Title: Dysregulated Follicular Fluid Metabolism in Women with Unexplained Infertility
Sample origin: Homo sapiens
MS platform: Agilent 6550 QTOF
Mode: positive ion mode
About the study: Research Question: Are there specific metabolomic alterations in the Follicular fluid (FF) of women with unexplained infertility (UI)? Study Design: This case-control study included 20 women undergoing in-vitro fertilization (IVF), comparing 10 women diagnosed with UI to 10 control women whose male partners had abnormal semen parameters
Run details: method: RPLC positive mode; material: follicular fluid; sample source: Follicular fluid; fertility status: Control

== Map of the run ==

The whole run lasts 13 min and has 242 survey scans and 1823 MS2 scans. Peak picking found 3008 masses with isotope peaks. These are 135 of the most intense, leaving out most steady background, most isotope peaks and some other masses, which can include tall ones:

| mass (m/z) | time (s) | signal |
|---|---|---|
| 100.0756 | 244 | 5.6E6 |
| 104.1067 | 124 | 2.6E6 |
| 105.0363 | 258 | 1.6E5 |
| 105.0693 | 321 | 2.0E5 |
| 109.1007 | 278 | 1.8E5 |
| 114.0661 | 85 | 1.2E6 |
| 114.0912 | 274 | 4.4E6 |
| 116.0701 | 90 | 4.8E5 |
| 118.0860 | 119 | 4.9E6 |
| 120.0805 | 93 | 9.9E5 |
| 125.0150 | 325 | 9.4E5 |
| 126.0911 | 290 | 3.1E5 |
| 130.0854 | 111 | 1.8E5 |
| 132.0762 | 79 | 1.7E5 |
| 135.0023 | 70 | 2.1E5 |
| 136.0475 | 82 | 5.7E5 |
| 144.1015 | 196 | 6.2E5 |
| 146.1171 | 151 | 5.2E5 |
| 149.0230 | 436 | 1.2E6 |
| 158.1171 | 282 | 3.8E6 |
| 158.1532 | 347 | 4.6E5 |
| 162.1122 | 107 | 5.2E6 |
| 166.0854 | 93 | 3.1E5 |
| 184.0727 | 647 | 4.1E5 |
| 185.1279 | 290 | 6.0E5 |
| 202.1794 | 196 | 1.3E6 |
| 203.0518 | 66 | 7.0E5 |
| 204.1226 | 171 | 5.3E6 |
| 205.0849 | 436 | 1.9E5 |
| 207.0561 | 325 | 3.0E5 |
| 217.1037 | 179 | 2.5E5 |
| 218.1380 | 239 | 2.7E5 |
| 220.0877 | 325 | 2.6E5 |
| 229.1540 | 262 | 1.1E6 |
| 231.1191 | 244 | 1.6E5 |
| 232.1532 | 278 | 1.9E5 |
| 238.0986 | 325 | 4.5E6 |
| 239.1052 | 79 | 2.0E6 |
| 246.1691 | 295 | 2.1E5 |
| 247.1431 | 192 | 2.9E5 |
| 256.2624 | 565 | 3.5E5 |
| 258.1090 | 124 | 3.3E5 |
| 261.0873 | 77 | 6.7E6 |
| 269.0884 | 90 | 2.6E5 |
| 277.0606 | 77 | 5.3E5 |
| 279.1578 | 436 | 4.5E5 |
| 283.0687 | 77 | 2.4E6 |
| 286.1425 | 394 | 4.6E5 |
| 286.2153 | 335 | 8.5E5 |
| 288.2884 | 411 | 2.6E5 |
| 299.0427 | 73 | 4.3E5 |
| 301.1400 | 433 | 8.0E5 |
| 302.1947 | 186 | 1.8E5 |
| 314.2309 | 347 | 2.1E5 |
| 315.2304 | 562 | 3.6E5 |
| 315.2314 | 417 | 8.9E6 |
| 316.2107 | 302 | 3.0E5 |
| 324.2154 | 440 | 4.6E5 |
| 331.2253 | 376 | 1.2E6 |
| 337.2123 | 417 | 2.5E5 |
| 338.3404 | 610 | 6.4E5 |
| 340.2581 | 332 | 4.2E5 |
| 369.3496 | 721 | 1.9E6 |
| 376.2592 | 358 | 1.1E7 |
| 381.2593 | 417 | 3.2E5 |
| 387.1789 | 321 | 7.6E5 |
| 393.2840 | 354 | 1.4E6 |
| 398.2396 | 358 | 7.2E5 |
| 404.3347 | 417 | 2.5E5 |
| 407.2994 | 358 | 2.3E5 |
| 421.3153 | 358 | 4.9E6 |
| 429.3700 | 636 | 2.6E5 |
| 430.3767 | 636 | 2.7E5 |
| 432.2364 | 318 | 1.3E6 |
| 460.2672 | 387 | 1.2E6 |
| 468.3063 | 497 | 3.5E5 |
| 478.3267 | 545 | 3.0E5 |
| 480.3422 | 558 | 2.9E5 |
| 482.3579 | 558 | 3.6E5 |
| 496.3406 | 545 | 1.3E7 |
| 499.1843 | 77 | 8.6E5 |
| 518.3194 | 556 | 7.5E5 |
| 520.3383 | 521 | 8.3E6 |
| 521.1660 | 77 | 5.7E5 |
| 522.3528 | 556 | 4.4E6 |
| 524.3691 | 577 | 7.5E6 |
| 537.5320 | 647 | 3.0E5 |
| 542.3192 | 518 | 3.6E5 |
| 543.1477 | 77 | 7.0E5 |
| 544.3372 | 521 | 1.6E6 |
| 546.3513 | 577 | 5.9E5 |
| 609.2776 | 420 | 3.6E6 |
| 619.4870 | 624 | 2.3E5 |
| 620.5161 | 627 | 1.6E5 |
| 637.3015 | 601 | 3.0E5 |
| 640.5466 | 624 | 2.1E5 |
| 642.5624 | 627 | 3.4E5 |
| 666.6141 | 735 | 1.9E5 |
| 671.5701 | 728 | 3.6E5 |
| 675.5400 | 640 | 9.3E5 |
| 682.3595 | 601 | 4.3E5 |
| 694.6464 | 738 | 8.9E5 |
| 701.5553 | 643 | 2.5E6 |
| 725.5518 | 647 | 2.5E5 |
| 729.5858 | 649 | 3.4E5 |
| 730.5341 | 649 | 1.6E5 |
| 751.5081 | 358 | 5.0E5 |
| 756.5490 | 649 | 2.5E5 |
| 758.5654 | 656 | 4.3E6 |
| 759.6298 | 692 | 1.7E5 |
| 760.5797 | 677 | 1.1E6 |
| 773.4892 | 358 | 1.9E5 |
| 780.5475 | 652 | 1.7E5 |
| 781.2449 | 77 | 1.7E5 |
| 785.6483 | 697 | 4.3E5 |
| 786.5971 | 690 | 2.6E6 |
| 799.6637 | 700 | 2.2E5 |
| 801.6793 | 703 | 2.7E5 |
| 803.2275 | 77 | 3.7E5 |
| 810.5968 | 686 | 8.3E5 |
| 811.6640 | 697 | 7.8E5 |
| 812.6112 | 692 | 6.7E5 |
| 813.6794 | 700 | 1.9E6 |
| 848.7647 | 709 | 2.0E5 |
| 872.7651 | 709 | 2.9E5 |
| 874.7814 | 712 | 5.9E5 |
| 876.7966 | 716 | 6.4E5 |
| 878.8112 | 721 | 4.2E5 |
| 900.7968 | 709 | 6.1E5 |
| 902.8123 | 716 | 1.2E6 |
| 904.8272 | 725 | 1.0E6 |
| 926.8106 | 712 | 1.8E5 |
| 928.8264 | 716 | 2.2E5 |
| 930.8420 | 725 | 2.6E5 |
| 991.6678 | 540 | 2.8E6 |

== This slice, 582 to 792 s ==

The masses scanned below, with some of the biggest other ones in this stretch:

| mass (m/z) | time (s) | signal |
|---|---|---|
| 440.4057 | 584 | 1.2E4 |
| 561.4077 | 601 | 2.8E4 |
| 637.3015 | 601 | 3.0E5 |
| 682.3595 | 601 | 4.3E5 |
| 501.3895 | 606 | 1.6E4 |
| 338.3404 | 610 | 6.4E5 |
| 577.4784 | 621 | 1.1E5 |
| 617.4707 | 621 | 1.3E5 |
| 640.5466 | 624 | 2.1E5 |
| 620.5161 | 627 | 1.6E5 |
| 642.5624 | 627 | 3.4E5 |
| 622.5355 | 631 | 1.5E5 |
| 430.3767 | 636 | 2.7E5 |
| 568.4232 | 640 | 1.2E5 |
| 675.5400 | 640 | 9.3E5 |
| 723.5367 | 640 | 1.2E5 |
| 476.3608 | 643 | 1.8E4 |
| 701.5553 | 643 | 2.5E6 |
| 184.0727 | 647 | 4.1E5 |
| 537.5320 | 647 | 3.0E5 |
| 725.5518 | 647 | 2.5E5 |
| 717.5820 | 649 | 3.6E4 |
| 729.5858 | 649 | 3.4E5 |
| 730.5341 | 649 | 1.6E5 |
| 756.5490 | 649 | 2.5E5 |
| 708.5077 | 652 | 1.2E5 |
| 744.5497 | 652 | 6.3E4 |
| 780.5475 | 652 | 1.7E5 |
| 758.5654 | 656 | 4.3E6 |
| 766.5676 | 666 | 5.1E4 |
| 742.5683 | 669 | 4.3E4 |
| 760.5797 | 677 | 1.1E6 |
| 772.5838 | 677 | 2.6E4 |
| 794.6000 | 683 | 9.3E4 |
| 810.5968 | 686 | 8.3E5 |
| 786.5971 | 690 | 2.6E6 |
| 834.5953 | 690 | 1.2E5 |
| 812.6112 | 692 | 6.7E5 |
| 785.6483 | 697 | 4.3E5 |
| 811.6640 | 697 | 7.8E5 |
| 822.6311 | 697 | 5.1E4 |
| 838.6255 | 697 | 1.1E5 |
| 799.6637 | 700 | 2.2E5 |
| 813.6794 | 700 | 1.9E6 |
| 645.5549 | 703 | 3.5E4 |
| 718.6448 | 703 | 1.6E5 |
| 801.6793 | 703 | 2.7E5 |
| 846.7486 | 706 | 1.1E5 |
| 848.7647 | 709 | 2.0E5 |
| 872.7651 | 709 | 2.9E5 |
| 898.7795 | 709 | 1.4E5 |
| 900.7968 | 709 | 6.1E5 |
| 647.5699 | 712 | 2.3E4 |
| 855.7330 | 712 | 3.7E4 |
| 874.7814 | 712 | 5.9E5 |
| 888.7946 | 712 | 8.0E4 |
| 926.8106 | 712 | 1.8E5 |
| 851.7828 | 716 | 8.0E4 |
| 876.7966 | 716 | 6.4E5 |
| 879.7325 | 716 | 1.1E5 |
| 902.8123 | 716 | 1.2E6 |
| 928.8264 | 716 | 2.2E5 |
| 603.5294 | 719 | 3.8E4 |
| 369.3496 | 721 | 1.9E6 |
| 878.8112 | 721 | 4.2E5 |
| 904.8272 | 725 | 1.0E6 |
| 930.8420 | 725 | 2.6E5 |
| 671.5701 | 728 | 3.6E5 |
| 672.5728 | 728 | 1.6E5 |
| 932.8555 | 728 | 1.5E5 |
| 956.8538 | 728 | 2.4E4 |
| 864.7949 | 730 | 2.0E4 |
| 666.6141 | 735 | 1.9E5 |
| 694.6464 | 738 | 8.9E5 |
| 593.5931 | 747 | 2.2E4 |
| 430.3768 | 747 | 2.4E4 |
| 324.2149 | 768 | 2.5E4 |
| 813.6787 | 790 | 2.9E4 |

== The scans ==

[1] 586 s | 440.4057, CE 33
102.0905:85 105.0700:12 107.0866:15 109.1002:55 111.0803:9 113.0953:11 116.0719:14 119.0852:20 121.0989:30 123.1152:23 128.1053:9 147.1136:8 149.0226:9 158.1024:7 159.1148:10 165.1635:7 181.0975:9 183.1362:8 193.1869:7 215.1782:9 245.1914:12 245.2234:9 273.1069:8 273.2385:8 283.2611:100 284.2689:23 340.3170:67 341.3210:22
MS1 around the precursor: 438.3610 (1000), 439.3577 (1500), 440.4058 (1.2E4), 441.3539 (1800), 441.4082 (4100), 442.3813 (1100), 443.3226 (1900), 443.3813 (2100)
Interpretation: By mass alone: 119.0852 C9H11+, 113.0953 C7H13O+, 109.1002 C8H13+, 102.0905 C5H12NO+. No confident formula. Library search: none.

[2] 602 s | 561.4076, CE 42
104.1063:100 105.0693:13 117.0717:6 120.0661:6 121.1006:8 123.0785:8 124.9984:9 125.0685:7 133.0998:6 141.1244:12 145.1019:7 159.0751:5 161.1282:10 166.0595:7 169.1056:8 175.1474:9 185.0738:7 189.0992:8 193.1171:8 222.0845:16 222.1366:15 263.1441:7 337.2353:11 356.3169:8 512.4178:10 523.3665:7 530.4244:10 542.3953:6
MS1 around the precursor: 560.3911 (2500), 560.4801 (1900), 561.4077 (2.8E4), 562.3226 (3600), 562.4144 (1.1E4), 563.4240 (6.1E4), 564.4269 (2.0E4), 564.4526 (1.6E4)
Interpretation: By mass alone: 159.0751 C6H11N2O3+, 121.1006 C9H13+, 105.0693 C8H9+, 104.1063 C5H14NO+. Often a marker: 104.1063 (choline); isomers are possible. No confident formula. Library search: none.

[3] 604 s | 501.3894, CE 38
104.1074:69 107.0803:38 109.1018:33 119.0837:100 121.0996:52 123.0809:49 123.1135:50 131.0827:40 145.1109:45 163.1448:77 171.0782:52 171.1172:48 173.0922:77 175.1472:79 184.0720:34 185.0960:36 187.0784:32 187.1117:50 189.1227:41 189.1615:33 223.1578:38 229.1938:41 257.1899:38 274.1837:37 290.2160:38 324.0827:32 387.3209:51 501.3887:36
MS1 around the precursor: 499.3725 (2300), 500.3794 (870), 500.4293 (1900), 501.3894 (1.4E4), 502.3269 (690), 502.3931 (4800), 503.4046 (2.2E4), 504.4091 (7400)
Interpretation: By mass alone: 107.0803 C3H11N2O2+. No confident formula. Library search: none.

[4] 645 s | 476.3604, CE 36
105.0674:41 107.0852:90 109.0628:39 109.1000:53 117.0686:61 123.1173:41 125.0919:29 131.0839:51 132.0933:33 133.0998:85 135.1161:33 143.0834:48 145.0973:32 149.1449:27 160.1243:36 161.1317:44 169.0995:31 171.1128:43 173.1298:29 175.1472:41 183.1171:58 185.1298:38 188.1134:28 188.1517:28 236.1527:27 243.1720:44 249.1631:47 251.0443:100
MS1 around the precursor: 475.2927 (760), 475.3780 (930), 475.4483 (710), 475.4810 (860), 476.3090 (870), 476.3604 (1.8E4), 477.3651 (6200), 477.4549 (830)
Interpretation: By mass alone: 161.1317 C12H17+, 135.1161 C10H15+, 117.0686 C9H9+, 109.1000 C8H13+, 107.0852 C8H11+. No confident formula. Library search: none.

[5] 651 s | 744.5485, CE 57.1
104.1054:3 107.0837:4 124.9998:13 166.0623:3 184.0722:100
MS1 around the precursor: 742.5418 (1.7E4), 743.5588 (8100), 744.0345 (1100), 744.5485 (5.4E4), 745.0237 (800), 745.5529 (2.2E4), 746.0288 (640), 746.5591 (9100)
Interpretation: Ion formula C41H79NO8P+; adduct and structure open. (p = 1.00).
Assigned peaks:
m/z 124.9998 C2H6O4P+
m/z 184.0722 C5H15NO4P+

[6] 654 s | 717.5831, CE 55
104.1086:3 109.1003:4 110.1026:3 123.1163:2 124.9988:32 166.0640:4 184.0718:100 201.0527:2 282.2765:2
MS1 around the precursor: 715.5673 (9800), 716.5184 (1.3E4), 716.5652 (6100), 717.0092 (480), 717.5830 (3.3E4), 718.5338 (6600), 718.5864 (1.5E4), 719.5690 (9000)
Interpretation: C40H82N2O6P+; most likely C40H81N2O6P as [M+H]+. No structure assigned. (p = 0.90).
Assigned peaks:
m/z 124.9988 C2H6O4P+
m/z 184.0718 C5H15NO4P+

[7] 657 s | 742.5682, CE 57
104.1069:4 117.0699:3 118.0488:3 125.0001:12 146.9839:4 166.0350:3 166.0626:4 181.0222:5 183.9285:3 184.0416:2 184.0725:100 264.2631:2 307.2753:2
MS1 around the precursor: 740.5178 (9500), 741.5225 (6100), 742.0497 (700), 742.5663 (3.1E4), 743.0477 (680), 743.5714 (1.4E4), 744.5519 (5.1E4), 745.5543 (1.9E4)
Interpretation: C42H81NO7P+; most likely C42H80NO7P as [M+H]+. No structure assigned. (p = 0.97).
Assigned peaks:
m/z 166.0626 C5H13NO3P+
m/z 184.0725 C5H15NO4P+

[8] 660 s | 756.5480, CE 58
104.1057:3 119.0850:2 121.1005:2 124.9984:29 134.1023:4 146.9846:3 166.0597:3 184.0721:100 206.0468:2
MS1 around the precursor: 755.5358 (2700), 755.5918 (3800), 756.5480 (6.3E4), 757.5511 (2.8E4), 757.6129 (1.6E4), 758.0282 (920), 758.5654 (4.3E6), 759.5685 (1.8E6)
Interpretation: C42H79NO8P+; most likely C42H78NO8P as [M+H]+. No structure assigned. (p = 0.98).
Assigned peaks:
m/z 124.9984 C2H6O4P+
m/z 184.0721 C5H15NO4P+

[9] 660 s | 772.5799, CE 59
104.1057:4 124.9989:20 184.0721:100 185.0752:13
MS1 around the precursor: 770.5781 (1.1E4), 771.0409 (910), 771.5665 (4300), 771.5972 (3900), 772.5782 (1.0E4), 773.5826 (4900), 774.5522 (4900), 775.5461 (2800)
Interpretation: Ion formula C43H83NO8P+; adduct and structure open. (p = 1.00). Class: Glycerophospholipids.
Assigned peaks:
m/z 124.9989 C2H6O4P+
m/z 184.0721 C5H15NO4P+

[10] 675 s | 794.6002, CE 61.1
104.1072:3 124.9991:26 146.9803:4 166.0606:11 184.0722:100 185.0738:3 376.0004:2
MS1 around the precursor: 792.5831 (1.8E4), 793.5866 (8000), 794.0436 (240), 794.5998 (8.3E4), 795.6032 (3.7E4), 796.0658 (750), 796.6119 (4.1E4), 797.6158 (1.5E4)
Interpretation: C46H85NO7P+; most likely C46H84NO7P as [M+H]+. No structure assigned. (p = 0.94).
Assigned peaks:
m/z 124.9991 C2H6O4P+
m/z 166.0606 C9H10O3+•
m/z 184.0722 C5H15NO4P+

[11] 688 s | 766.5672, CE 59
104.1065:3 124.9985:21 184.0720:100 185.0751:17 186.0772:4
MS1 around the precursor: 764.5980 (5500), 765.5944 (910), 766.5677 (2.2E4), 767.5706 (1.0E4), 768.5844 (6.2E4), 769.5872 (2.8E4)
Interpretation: Ion formula C44H81NO7P+; adduct and structure open. (p = 1.00).
Assigned peaks:
m/z 124.9985 C2H6O4P+
m/z 184.0720 C5H15NO4P+

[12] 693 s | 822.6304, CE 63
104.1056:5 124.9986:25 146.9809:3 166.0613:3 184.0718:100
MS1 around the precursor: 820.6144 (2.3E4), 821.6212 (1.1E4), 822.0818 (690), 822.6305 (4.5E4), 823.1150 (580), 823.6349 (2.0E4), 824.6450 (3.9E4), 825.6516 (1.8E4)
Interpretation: C48H89NO7P+; most likely C48H88NO7P as [M+H]+. No structure assigned. (p = 0.96).
Assigned peaks:
m/z 104.1056 C5H14NO+
m/z 124.9986 C2H6O4P+
m/z 184.0718 C5H15NO4P+

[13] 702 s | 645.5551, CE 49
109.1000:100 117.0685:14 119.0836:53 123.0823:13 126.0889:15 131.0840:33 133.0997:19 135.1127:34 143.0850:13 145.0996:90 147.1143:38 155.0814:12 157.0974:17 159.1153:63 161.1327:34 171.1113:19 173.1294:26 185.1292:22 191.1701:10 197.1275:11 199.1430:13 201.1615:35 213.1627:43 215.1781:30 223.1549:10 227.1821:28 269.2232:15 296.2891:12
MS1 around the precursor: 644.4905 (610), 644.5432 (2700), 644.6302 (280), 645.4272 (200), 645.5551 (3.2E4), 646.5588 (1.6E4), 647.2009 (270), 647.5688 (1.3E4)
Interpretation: By mass alone: 171.1113 C8H15N2O2+, 143.0850 C11H11+, 109.1000 C8H13+. No confident formula. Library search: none.

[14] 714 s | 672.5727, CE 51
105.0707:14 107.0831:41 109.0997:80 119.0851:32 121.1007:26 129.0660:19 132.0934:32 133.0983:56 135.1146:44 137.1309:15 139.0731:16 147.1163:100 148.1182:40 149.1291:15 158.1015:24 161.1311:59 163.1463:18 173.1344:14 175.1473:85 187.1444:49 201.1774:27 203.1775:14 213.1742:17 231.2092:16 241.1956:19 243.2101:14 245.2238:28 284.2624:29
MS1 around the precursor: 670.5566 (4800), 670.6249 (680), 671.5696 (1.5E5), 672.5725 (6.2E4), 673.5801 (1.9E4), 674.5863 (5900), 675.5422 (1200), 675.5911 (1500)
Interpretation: By mass alone: 161.1311 C12H17+, 147.1163 C11H15+, 121.1007 C9H13+, 119.0851 C9H11+. No confident formula. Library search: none.

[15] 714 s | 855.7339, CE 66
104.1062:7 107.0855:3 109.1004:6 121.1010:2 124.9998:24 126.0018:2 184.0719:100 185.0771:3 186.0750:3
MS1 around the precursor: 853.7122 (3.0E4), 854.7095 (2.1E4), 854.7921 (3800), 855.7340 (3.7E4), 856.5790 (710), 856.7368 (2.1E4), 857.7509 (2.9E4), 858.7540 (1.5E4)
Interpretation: By mass alone: 109.1004 C8H13+, 104.1062 C5H14NO+. No confident formula. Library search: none.

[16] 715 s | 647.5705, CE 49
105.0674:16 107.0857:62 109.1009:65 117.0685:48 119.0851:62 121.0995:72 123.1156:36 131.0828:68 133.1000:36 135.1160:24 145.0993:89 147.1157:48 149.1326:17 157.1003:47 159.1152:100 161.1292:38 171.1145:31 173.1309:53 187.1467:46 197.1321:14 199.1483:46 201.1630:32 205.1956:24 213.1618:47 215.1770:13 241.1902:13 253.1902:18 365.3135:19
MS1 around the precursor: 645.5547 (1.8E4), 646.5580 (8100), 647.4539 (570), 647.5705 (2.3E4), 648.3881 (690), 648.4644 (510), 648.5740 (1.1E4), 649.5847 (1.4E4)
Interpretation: By mass alone: 173.1309 C13H17+, 157.1003 C12H13+, 147.1157 C11H15+, 135.1160 C10H15+, 133.1000 C10H13+, 123.1156 C9H15+, 119.0851 C9H11+, 109.1009 C8H13+. No confident formula. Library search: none.

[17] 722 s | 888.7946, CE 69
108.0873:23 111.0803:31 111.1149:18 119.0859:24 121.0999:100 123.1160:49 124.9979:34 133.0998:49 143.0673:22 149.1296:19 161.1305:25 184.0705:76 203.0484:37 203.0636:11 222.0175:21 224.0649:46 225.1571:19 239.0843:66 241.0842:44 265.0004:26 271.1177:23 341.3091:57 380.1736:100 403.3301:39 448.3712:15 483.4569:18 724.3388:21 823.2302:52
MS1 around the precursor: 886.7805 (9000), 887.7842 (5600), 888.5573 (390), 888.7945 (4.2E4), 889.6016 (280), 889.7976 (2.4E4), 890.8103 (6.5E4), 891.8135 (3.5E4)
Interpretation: By mass alone: 123.1160 C9H15+, 121.0999 C9H13+. No confident formula. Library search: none.

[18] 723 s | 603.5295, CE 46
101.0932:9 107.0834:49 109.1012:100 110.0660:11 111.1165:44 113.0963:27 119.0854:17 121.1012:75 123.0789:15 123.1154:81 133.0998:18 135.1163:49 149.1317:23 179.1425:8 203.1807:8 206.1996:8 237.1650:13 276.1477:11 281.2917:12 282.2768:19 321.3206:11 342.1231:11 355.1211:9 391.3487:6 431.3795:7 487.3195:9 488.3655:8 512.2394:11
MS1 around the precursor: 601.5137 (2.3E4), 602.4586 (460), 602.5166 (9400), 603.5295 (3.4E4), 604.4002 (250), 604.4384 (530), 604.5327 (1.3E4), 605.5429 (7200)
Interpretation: By mass alone: 149.1317 C11H17+, 135.1163 C10H15+, 133.0998 C10H13+, 111.1165 C8H15+. No confident formula. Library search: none.

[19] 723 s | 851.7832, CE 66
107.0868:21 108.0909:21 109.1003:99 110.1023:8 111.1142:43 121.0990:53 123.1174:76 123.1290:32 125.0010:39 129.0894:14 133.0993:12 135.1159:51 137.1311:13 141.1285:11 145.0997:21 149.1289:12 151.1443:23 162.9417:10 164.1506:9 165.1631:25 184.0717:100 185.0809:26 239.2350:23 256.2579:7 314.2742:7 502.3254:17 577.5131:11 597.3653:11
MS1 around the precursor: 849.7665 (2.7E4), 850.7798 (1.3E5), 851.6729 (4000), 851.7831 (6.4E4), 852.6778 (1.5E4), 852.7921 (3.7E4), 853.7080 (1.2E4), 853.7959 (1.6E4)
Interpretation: By mass alone: 165.1631 C12H21+, 137.1311 C10H17+, 135.1159 C10H15+, 109.1003 C8H13+. No confident formula. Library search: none.

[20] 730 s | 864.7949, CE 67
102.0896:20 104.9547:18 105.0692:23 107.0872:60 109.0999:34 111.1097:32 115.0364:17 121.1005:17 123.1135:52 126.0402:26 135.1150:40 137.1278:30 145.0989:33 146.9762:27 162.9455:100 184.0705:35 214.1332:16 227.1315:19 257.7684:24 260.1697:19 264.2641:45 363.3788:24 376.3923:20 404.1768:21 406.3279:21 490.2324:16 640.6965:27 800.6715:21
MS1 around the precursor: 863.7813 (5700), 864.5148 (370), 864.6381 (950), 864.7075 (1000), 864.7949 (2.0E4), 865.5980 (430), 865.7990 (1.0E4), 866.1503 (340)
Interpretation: By mass alone: 121.1005 C9H13+, 105.0692 C8H9+. No confident formula. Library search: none.

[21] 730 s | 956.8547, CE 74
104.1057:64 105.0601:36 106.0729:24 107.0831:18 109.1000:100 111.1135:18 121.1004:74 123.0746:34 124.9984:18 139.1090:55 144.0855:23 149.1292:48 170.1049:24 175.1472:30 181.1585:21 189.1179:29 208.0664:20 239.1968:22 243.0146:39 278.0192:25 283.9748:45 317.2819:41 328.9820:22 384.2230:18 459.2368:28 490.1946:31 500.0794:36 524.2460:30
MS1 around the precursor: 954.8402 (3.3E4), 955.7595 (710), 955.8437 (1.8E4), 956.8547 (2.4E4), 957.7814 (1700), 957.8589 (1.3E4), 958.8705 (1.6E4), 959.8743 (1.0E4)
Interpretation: By mass alone: 121.1004 C9H13+, 109.1000 C8H13+. No confident formula. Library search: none.

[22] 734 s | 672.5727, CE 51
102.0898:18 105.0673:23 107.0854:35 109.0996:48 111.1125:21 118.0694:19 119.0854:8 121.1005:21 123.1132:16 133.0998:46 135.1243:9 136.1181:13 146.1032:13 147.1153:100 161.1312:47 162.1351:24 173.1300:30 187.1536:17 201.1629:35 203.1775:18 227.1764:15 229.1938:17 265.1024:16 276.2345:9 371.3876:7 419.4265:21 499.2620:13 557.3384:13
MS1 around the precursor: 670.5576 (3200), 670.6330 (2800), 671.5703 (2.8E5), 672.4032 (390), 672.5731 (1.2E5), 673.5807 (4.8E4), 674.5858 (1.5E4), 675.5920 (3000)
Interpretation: By mass alone: 161.1312 C12H17+, 133.0998 C10H13+, 121.1005 C9H13+. No confident formula. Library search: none.

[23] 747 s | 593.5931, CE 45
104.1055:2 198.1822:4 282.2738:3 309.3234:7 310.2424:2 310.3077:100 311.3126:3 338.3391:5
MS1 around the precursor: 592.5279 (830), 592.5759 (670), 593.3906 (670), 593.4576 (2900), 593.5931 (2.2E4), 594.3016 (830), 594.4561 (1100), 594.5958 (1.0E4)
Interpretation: Candidate ion formulas, none certain: C38H77N2O2+ 0.28. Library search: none.

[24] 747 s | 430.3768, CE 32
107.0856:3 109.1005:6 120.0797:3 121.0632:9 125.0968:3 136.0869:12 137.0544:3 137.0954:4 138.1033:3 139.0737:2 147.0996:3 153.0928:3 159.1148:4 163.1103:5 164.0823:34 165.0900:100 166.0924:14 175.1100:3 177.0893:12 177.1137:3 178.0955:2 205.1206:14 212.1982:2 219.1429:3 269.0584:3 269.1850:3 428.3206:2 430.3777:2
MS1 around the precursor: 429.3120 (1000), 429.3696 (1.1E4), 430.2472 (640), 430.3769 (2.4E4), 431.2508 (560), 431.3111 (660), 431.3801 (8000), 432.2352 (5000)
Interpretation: By mass alone: 165.0900 C10H13O2+, 163.1103 C11H15O+, 109.1005 C8H13+. No confident formula. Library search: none.

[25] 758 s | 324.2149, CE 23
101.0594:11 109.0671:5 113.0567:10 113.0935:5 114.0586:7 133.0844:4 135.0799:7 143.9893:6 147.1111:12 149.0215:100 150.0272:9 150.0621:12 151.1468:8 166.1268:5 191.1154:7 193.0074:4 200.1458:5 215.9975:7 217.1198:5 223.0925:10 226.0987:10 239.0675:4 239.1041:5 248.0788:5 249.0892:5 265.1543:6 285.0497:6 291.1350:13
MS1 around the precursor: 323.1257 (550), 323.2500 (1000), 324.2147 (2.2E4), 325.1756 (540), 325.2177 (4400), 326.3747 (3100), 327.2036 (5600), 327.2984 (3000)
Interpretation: Ion formula C18H30NO4+; adduct and structure open. (p = 0.93).
Assigned peaks:
m/z 101.0594 C5H9O2+
m/z 135.0799 C9H11O+
m/z 149.0215 C8H5O3+
m/z 151.1468 C11H19+

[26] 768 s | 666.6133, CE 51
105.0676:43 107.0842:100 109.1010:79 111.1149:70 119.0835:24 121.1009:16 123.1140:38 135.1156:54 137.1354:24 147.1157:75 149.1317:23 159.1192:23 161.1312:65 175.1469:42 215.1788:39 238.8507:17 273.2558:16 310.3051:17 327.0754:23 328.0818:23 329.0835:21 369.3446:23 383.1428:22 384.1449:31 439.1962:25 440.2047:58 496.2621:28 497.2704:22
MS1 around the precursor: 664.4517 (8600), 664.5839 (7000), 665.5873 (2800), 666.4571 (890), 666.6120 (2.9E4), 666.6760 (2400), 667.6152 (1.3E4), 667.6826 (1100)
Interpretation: By mass alone: 161.1312 C12H17+, 149.1317 C11H17+, 147.1157 C11H15+, 135.1156 C10H15+, 121.1009 C9H13+, 109.1010 C8H13+. No confident formula. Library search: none.

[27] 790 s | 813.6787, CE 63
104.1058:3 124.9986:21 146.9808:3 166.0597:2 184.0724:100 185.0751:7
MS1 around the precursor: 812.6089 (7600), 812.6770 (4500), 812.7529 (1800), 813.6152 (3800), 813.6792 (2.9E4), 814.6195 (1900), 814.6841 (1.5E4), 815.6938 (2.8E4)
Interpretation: Lipid SM 42:2;O2 (C47H93N2O6P, [M+H]+); chains and positions are not fixed. (p = 0.96).
Assigned peaks:
m/z 124.9986 C2H6O4P+
m/z 184.0724 C5H15NO4P+

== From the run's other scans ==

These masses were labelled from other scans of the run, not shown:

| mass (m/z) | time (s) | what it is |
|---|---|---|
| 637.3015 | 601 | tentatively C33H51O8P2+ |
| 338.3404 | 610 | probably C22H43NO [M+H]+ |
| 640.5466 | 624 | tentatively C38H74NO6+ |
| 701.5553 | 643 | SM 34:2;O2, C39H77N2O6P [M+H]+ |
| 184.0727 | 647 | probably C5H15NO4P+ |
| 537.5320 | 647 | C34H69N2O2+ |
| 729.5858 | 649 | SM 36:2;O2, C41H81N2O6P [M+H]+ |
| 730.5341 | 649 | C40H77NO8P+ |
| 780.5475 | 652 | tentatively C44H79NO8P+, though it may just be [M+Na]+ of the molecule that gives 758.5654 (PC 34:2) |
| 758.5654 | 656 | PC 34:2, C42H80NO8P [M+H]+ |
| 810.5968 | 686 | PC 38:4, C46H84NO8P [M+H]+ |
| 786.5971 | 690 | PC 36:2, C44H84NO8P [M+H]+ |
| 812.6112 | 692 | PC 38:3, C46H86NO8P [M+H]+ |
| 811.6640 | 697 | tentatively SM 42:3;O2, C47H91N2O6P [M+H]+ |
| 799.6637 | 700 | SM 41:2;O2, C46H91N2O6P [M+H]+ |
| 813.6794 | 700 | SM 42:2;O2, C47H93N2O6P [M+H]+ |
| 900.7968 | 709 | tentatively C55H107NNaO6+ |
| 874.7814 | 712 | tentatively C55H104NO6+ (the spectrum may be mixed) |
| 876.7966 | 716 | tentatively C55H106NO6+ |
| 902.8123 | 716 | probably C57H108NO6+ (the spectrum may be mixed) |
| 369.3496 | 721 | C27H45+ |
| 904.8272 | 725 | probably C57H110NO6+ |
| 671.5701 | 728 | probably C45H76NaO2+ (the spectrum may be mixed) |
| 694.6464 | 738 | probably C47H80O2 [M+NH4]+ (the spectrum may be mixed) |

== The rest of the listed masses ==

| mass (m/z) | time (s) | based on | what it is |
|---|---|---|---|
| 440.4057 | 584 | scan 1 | no label |
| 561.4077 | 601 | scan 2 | no label |
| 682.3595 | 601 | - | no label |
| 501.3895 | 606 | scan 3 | no label |
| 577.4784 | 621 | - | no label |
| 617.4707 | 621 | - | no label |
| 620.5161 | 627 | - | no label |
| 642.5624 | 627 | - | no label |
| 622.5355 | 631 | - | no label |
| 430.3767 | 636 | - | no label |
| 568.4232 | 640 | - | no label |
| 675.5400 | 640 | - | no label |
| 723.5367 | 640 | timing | probably [M+Na]+ of the molecule that gives 701.5553 (SM 34:2;O2) |
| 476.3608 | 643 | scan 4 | no label |
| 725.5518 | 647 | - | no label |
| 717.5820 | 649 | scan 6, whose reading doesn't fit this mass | no label |
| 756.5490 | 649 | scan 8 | probably C42H78NO8P [M+H]+ |
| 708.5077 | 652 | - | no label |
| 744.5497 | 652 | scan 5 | C41H79NO8P+ |
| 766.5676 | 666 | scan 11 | C44H81NO7P+ |
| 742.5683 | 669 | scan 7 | probably C42H80NO7P [M+H]+ |
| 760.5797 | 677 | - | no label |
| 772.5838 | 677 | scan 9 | C43H83NO8P+ |
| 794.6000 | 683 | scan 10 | probably C46H84NO7P [M+H]+ |
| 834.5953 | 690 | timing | probably [M+Na]+ of the molecule that gives 812.6112 (PC 38:3) |
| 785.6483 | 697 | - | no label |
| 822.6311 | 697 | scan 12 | probably C48H88NO7P [M+H]+ |
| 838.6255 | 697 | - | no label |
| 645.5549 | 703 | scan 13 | no label |
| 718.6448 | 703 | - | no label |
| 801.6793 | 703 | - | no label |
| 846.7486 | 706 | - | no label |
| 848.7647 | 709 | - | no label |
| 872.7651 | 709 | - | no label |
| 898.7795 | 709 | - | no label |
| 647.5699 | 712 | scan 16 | no label |
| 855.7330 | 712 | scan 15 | no label |
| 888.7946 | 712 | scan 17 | no label |
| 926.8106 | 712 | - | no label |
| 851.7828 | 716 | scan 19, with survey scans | probably an isotope peak of 850.7795 |
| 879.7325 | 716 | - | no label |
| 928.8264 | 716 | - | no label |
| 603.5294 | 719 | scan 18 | no label |
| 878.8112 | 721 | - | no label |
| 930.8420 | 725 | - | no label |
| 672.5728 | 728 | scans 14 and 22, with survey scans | probably an isotope peak of 671.5701 |
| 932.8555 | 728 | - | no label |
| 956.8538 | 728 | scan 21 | no label |
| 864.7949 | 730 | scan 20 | no label |
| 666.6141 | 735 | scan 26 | no label |
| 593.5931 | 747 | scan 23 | no label |
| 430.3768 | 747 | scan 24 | no label |
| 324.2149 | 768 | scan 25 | C18H30NO4+ |
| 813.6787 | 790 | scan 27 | SM 42:2;O2, C47H93N2O6P [M+H]+ |

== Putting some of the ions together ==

- At 643 s, 2 masses probably come from one molecule, SM 34:2;O2 (C39H77N2O6P): 701.5553 [M+H]+ and 723.5367 [M+Na]+.
- At 692 s, 2 masses probably come from one molecule, PC 38:3 (C46H86NO8P): 812.6112 [M+H]+ and 834.5953 [M+Na]+.